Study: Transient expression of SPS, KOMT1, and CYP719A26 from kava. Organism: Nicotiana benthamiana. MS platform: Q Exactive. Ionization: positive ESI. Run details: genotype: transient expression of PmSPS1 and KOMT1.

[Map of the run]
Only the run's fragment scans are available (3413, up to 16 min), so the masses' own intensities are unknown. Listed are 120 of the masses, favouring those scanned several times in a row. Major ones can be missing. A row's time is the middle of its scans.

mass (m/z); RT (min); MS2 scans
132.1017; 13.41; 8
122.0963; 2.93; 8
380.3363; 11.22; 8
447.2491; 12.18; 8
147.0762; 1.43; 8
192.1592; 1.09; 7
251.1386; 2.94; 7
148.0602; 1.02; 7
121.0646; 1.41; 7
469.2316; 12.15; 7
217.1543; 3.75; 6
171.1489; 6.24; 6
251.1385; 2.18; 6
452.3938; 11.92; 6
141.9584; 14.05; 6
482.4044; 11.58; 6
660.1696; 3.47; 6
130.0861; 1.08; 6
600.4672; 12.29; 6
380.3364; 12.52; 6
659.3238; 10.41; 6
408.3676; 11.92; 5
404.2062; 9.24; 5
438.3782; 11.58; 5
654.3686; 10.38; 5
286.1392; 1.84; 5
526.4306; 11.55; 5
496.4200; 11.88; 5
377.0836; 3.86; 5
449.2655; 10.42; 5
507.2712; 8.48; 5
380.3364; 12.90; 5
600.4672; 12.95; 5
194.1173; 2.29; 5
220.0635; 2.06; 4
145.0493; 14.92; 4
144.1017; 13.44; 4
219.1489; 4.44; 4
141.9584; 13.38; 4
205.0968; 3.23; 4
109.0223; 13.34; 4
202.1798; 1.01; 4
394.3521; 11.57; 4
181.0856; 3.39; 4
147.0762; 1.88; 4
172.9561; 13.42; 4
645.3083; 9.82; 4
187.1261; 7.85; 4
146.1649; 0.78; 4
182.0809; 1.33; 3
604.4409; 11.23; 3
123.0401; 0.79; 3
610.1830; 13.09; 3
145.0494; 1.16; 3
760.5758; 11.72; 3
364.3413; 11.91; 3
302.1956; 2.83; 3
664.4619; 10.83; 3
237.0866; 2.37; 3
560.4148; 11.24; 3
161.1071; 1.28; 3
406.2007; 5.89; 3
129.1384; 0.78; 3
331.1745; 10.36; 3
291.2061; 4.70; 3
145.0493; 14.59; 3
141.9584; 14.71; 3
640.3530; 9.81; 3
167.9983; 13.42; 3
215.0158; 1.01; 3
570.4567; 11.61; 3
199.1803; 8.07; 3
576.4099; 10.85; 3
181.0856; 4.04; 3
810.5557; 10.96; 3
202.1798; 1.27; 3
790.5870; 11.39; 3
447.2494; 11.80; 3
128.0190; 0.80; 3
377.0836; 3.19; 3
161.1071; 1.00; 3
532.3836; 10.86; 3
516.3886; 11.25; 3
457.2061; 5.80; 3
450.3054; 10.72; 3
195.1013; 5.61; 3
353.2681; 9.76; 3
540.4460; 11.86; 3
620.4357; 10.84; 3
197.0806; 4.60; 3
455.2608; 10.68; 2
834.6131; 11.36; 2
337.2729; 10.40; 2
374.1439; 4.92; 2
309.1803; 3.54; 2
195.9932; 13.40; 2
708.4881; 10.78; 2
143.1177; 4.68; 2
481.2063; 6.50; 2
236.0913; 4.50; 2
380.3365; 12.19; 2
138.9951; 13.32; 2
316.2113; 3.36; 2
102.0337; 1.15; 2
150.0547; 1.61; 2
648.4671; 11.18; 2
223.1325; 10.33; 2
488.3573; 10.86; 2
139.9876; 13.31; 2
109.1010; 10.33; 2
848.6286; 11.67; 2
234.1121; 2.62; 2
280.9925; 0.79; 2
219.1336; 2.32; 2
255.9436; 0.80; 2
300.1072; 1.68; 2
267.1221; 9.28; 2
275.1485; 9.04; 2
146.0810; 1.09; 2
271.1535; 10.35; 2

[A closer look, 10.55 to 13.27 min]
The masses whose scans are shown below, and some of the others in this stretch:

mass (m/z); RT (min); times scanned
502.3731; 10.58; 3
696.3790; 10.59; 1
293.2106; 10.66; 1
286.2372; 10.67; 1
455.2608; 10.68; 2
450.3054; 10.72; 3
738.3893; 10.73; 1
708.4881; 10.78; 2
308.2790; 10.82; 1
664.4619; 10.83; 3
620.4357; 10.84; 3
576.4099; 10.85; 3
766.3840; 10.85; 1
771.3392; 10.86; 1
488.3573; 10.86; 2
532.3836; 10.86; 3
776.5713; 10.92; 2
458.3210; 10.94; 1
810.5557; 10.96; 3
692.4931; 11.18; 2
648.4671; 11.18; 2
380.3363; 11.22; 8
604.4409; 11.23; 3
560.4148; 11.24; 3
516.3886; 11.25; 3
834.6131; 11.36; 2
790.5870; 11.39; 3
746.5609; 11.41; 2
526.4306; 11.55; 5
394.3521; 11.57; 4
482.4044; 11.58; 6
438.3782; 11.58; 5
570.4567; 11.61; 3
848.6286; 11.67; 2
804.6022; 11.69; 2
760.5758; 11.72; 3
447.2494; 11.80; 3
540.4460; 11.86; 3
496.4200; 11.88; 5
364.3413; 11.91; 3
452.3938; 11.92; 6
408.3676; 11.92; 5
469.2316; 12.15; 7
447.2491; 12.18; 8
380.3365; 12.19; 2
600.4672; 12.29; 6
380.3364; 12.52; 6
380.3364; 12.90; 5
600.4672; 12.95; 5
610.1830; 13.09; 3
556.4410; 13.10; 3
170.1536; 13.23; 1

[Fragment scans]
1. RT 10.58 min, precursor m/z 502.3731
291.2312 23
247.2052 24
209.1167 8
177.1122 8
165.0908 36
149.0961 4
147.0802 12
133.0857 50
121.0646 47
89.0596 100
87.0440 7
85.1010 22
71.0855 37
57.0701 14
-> Ion C27H52NO7+, likely [M+NH4]+ of C27H48O7; structure open. Likely class: Benzene and substituted derivatives.
Peak assignments: 247.2052 C17H27O+ | 209.1167 C12H17O3+ | 165.0908 C10H13O2+ | 149.0961 C10H13O+ | 147.0802 C10H11O+ | 121.0646 C8H9O+ | 87.0440 C4H7O2+ | 85.1010 C6H13+ | 71.0855 C5H11+ | 57.0701 C4H9+
Ranked candidates for C27H48O7 [M+NH4]+: CCCCCCC(C)(C)c1ccc(OCCOCCOCCOCCOCCOCCO)cc1 (0.21) | CCCCCCCCCc1ccc(OCCOCCOCCOCCOCCOCCO)cc1 (0.14) | not listed (0.65)

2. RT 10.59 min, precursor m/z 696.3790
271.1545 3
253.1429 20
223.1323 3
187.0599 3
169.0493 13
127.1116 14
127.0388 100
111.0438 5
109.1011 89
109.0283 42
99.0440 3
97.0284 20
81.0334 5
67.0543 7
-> Ion C32H58NO15+, likely [M+NH4]+ of C32H54O15; structure open. Likely class: Saccharolipids.
Peak assignments: 253.1429 C14H21O4+ | 169.0493 C8H9O4+ | 127.1116 C8H15O+ | 127.0388 C6H7O3+ | 111.0438 C6H7O2+ | 109.1011 C8H13+ | 109.0283 C6H5O2+ | 97.0284 C5H5O2+ | 81.0334 C5H5O+ | 67.0543 C5H7+
Ranked candidates for C32H54O15 [M+NH4]+: CCC(C)CCCC(=O)OC1C(COC(C)=O)OC(OCC2(O)OC(CO)C(OC(C)=O)C2OC(=O)CCCC(C)CC)C(O)C1O (0.08) | CC(=O)OCC1OC(OCC2(O)OC(CO)C(OC(C)=O)C2OC(=O)CCCCC(C)C)C(O)C(O)C1OC(=O)CCCCC(C)C (0.05) | not listed (0.87)

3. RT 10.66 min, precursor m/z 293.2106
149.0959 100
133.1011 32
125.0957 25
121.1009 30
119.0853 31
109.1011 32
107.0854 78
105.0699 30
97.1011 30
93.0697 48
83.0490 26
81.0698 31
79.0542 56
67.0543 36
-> Composition C18H29O3+; not identified further. Possibly formed in the source.
Peak assignments: 149.0959 C10H13O+ | 133.1011 C10H13+ | 125.0957 C8H13O+ | 121.1009 C9H13+ | 119.0853 C9H11+ | 109.1011 C8H13+ | 107.0854 C8H11+ | 105.0699 C8H9+ | 97.1011 C7H13+ | 93.0697 C7H9+ | 83.0490 C5H7O+ | 81.0698 C6H9+ | 79.0542 C6H7+ | 67.0543 C5H7+

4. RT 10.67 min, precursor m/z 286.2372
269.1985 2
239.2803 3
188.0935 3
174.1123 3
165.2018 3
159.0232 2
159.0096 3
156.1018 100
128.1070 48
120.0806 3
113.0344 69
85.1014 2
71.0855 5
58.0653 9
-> Composition C16H32NO3+; not identified further.
Peak assignments: 156.1018 C8H14NO2+ | 128.1070 C7H14NO+ | 71.0855 C5H11+ | 58.0653 C3H8N+

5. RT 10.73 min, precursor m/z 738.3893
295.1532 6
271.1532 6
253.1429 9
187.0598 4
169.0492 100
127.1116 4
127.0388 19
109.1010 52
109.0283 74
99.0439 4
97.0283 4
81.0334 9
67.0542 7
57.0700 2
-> Ion C34H60NO16+, likely [M+NH4]+ of C34H56O16; structure open.
Peak assignments: 295.1532 C16H23O5+ | 271.1532 C14H23O5+ | 253.1429 C14H21O4+ | 169.0492 C8H9O4+ | 127.0388 C6H7O3+ | 109.1010 C8H13+ | 109.0283 C6H5O2+ | 81.0334 C5H5O+ | 67.0542 C5H7+

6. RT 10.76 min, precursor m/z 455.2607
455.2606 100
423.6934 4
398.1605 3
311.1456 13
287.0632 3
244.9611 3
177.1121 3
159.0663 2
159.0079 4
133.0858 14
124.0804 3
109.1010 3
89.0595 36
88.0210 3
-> Ion C22H40NaO8+, likely [M+Na]+ of C22H40O8; structure open. This ion alone may not settle the call.
Peak assignments: 455.2606 C22H40NaO8+ (precursor) | 311.1456 C14H24NaO6+ | 177.1121 C8H17O4+ | 133.0858 C6H13O3+ | 109.1010 C8H13+ | 89.0595 C4H9O2+

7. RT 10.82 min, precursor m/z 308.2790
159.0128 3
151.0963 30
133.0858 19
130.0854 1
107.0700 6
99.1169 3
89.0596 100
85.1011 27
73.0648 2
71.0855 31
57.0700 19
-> Ion C16H38NO4+, likely [M+NH4]+ of C16H34O4; structure open.
Peak assignments: 151.0963 C6H15O4+ | 107.0700 C4H11O3+ | 85.1011 C6H13+ | 71.0855 C5H11+ | 57.0700 C4H9+
Ranked candidates for C16H34O4 [M+NH4]+: 2-[2-(2-decoxyethoxy)ethoxy]ethanol, CCCCCCCCCCOCCOCCOCCO (0.49) | 2-[2-[2-(8-methylnonoxy)ethoxy]ethoxy]ethanol, CC(C)CCCCCCCOCCOCCOCCO (0.14) | 2-[2-[2-(3-methylnonoxy)ethoxy]ethoxy]ethanol, CCCCCCC(C)CCOCCOCCOCCO (0.06) | 2-[2-[2-(7-methylnonoxy)ethoxy]ethoxy]ethanol, CCC(C)CCCCCCOCCOCCOCCO (0.04) | not listed (0.27)

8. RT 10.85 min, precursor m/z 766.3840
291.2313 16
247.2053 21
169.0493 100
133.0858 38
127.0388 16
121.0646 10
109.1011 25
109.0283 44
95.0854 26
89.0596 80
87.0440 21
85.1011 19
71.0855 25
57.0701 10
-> Ion C35H60NO17+, likely [M+NH4]+ of C35H56O17; structure open.
Peak assignments: 291.2313 C19H31O2+ | 247.2053 C17H27O+ | 169.0493 C8H9O4+ | 133.0858 C6H13O3+ | 127.0388 C6H7O3+ | 121.0646 C8H9O+ | 109.1011 C8H13+ | 109.0283 C6H5O2+ | 95.0854 C7H11+ | 89.0596 C4H9O2+ | 87.0440 C4H7O2+ | 85.1011 C6H13+ | 71.0855 C5H11+ | 57.0701 C4H9+

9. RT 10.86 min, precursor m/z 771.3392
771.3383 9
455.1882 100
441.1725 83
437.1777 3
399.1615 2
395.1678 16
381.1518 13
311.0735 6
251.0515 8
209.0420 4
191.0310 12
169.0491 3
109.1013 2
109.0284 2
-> Elutes with scan 8, and the two masses fit one molecule, C35H56O17, as [M+NH4]+ there and [M+Na]+ here. So this ion is probably C35H56NaO17+.
Peak assignments: 771.3383 C35H56NaO17+ (precursor) | 455.1882 C20H32NaO10+ | 441.1725 C19H30NaO10+ | 395.1678 C18H28NaO8+ | 381.1518 C17H26NaO8+ | 311.0735 C12H16NaO8+ | 251.0515 C10H12NaO6+ | 209.0420 C8H10NaO5+ | 191.0310 C8H8NaO4+

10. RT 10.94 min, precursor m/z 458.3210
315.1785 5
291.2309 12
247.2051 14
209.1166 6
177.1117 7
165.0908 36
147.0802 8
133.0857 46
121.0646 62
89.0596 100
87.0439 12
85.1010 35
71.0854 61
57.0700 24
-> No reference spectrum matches. Tentative formulas, best first: C23H44N3O6+ 0.12. Fragments with one fitting formula: 165.0908 C10H13O2+, 133.0857 C6H13O3+, 121.0646 C8H9O+, 89.0596 C4H9O2+, 87.0439 C4H7O2+, 85.1010 C6H13+, 71.0854 C5H11+, 57.0700 C4H9+. Commonly read as 133.0857 (polyethylene glycol unit), 89.0596 (polyethylene glycol unit), though other structures fit.

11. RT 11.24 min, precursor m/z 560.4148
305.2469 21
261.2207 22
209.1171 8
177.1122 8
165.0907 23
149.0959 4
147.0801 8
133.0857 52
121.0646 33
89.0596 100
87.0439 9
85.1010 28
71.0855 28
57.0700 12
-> Ion C30H58NO8+, likely [M+NH4]+ of C30H54O8; structure open.
Peak assignments: 305.2469 C20H33O2+ | 261.2207 C18H29O+ | 209.1171 C12H17O3+ | 165.0907 C10H13O2+ | 149.0959 C10H13O+ | 147.0801 C10H11O+ | 121.0646 C8H9O+ | 87.0439 C4H7O2+ | 85.1010 C6H13+ | 71.0855 C5H11+ | 57.0700 C4H9+
Ranked candidates for C30H54O8 [M+NH4]+: CCCCCCCCCCc1ccc(OCCOCCOCCOCCOCCOCCOCCO)cc1 (in silico) (0.14) | CCCCCCCC(C)(C)c1ccc(OCCOCCOCCOCCOCCOCCOCCO)cc1 (in silico) (0.04) | not listed (0.82)

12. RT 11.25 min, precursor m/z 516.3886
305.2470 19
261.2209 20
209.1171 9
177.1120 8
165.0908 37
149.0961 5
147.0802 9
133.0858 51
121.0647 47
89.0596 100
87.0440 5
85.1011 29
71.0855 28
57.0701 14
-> Ion C28H54NO7+, likely [M+NH4]+ of C28H50O7; structure open.
Peak assignments: 261.2209 C18H29O+ | 209.1171 C12H17O3+ | 165.0908 C10H13O2+ | 149.0961 C10H13O+ | 147.0802 C10H11O+ | 121.0647 C8H9O+ | 87.0440 C4H7O2+ | 85.1011 C6H13+ | 71.0855 C5H11+ | 57.0701 C4H9+
Ranked candidates for C28H50O7 [M+NH4]+: CCCCCCCCCCc1ccc(OCCOCCOCCOCCOCCOCCO)cc1 (0.15) | not listed (0.85)

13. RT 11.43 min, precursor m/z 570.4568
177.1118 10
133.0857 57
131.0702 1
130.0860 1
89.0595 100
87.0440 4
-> Ion C29H64NO9+, likely [M+NH4]+ of C29H60O9; structure open.
Peak assignments: 177.1118 C8H17O4+ | 133.0857 C6H13O3+ | 89.0595 C4H9O2+
Ranked candidates for C29H60O9 [M+NH4]+: CCCCCCCCCCCC(C)OCCOCCOCCOCCOCCOCCOCCOCCO (0.26) | CCCCCCCCCCCCCOCCOCCOCCOCCOCCOCCOCCOCCO (0.14) | CCCCCCCCCCC(CC)OCCOCCOCCOCCOCCOCCOCCOCCO (in silico) (0.04) | CCCCCCC(CCCCCC)OCCOCCOCCOCCOCCOCCOCCOCCO (in silico) (0.03) | not listed (0.53)

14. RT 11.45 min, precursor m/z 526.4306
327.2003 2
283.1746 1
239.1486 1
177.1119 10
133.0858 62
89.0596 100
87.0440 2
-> Ion C27H60NO8+, likely [M+NH4]+ of C27H56O8; structure open.
Ranked candidates for C27H56O8 [M+NH4]+: CCCCCCCCCCCCCOCCOCCOCCOCCOCCOCCOCCO (0.19) | CCCCCCCCCCCC(C)OCCOCCOCCOCCOCCOCCOCCO (in silico) (0.10) | not listed (0.71)

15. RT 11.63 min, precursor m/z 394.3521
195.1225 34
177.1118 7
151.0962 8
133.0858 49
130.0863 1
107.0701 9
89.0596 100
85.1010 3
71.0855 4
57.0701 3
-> Ion C21H48NO5+, likely [M+NH4]+ of C21H44O5; structure open.
Peak assignments: 195.1225 C8H19O5+ | 151.0962 C6H15O4+ | 107.0701 C4H11O3+
Ranked candidates for C21H44O5 [M+NH4]+: 2-[2-[2-(2-tridecoxyethoxy)ethoxy]ethoxy]ethanol, CCCCCCCCCCCCCOCCOCCOCCOCCO (0.13) | 2-[2-[2-(2-tridecan-7-yloxyethoxy)ethoxy]ethoxy]ethanol, CCCCCCC(CCCCCC)OCCOCCOCCOCCO (0.06) | CCCCCCCCCCCC(C)OCCOCCOCCOCCO (in silico) (0.04) | not listed (0.77)

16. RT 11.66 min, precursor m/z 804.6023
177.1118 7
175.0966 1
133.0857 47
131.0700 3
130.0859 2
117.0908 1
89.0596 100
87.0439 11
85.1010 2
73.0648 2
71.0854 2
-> Ion C40H86NO14+, likely [M+NH4]+ of C40H82O14; structure open.
Peak assignments: 177.1118 C8H17O4+ | 133.0857 C6H13O3+ | 89.0596 C4H9O2+ | 87.0439 C4H7O2+
Ranked candidates for C40H82O14 [M+NH4]+: CCCCCCCCCCCCCCOCCOCCOCCOCCOCCOCCOCCOCCOCCOCCOCCOCCOCCO (0.49) | not listed (0.51)

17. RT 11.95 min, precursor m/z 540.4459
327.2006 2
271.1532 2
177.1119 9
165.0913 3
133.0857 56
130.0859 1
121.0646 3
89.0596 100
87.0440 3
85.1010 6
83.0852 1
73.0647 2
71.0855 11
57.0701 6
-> Ion C28H62NO8+, likely [M+NH4]+ of C28H58O8; structure open.
Peak assignments: 85.1010 C6H13+ | 71.0855 C5H11+ | 57.0701 C4H9+
Ranked candidates for C28H58O8 [M+NH4]+: CCCCCCCCCCCCCCOCCOCCOCCOCCOCCOCCOCCO (0.38) | CCCCCCCCCCCCC(C)OCCOCCOCCOCCOCCOCCOCCO (in silico) (0.08) | not listed (0.54)

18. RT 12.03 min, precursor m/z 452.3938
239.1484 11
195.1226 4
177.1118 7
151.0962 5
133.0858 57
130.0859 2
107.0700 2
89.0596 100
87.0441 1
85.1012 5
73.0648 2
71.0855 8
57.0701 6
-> Likely CCCCCCCCCCCCCCOCCOCCOCCOCCOCCO or a close isomer (C24H50O6, [M+NH4]+). Likely class: Organooxygen compounds.
Peak assignments: 239.1484 C10H23O6+ | 151.0962 C6H15O4+ | 85.1012 C6H13+ | 71.0855 C5H11+ | 57.0701 C4H9+

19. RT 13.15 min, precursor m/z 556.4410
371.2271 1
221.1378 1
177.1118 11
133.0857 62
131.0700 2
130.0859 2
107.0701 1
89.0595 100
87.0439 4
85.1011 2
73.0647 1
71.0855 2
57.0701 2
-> Ion C28H62NO9+, likely [M+NH4]+ of C28H58O9; structure open.
Peak assignments: 177.1118 C8H17O4+ | 133.0857 C6H13O3+ | 89.0595 C4H9O2+
Ranked candidates for C28H58O9 [M+NH4]+: Octaethylene glycol monododecyl ether, CCCCCCCCCCCCOCCOCCOCCOCCOCCOCCOCCOCCO (0.57) | not listed (0.43)

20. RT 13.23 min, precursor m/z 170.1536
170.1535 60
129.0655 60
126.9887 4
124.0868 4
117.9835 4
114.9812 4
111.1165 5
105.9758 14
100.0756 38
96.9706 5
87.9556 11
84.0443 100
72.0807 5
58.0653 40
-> Composition C10H20NO+; not identified further.
Peak assignments: 170.1535 C10H20NO+ (precursor) | 111.1165 C8H15+ (loss of C2H5NO) | 100.0756 C5H10NO+ (loss of C5H10) | 84.0443 C4H6NO+ (loss of C6H14) | 72.0807 C4H10N+ (loss of C6H10O) | 58.0653 C3H8N+

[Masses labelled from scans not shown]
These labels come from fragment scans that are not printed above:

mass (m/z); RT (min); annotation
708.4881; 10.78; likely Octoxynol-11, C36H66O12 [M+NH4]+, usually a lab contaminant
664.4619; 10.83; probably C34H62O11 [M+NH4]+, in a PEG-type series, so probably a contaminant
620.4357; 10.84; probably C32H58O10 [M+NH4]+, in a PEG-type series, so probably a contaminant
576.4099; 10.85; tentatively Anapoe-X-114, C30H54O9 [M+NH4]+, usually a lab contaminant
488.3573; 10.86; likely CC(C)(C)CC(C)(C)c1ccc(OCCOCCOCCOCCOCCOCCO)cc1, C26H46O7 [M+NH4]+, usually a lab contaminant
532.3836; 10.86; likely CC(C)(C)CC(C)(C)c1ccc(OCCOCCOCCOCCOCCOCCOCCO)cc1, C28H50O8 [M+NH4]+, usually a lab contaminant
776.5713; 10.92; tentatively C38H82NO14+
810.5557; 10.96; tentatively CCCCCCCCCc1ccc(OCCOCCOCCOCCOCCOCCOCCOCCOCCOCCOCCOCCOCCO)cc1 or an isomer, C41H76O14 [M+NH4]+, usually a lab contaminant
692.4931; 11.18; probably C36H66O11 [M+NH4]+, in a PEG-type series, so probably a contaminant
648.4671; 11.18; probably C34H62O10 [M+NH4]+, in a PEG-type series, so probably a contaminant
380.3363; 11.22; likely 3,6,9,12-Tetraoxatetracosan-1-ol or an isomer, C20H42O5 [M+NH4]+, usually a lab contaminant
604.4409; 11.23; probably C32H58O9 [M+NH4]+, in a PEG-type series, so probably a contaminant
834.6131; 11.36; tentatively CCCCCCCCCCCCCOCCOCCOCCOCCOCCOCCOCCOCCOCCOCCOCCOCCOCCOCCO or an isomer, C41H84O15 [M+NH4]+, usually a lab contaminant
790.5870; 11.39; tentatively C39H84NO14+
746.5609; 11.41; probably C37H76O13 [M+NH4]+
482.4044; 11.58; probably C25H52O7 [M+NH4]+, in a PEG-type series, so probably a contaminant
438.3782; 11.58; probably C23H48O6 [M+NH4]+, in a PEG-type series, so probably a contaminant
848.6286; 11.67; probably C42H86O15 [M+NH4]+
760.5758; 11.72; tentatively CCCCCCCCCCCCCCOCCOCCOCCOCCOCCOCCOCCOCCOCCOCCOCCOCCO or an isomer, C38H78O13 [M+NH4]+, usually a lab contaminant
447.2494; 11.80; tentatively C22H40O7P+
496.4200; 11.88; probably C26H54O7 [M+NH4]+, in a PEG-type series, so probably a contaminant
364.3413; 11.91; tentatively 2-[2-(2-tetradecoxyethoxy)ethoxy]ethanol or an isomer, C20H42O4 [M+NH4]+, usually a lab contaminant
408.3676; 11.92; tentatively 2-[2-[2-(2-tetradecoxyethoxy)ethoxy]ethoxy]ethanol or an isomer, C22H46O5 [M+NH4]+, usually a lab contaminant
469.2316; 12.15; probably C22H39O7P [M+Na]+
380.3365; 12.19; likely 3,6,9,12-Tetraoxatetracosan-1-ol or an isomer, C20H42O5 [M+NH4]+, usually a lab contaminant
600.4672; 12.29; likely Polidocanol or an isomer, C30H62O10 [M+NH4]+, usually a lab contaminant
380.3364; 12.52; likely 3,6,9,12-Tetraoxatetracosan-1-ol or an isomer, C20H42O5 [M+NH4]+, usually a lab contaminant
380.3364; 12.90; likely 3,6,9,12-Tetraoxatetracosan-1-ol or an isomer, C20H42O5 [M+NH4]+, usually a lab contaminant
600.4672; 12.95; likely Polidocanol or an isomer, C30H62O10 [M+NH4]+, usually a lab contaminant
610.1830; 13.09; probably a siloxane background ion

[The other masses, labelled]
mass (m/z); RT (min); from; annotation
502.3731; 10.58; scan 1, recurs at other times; probably C27H48O7 [M+NH4]+ (perhaps background, or a peak's tail)
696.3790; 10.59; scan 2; probably C32H54O15 [M+NH4]+
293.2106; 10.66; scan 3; C18H29O3+
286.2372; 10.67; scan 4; C16H32NO3+
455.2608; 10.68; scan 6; probably C22H40O8 [M+Na]+
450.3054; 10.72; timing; probably [M+NH4]+ of the molecule that gives 455.2608 (C22H40O8)
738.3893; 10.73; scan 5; probably C34H56O16 [M+NH4]+
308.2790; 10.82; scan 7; probably C16H34O4 [M+NH4]+, in a PEG-type series, so probably a contaminant
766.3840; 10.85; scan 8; probably C35H56O17 [M+NH4]+
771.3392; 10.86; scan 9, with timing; probably [M+Na]+ of the molecule that gives 766.3840 (C35H56O17)
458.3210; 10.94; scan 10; unlabelled
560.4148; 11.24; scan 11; probably C30H54O8 [M+NH4]+, in a PEG-type series, so probably a contaminant
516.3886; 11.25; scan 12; probably C28H50O7 [M+NH4]+, in a PEG-type series, so probably a contaminant
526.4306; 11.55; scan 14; probably C27H56O8 [M+NH4]+, in a PEG-type series, so probably a contaminant
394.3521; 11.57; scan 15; probably C21H44O5 [M+NH4]+, in a PEG-type series, so probably a contaminant
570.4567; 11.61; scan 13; probably C29H60O9 [M+NH4]+, in a PEG-type series, so probably a contaminant
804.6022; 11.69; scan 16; probably C40H82O14 [M+NH4]+
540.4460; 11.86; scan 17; probably C28H58O8 [M+NH4]+, in a PEG-type series, so probably a contaminant
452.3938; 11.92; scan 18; likely CCCCCCCCCCCCCCOCCOCCOCCOCCOCCO or an isomer, C24H50O6 [M+NH4]+, usually a lab contaminant
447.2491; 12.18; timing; probably [M+H]+ of the molecule that gives 469.2316 (C22H39O7P)
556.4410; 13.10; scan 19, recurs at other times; probably C28H58O9 [M+NH4]+ (perhaps background, or a peak's tail)
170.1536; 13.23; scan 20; C10H20NO+

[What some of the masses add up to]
- At 10.68 min, 2 masses probably come from one molecule, C22H40O8: 455.2608 [M+Na]+ and 450.3054 [M+NH4]+.
- At 10.85 min, 2 masses probably come from one molecule, C35H56O17: 766.3840 [M+NH4]+ and 771.3392 [M+Na]+.
- At 12.15 min, 2 masses probably come from one molecule, C22H39O7P: 469.2316 [M+Na]+ and 447.2491 [M+H]+.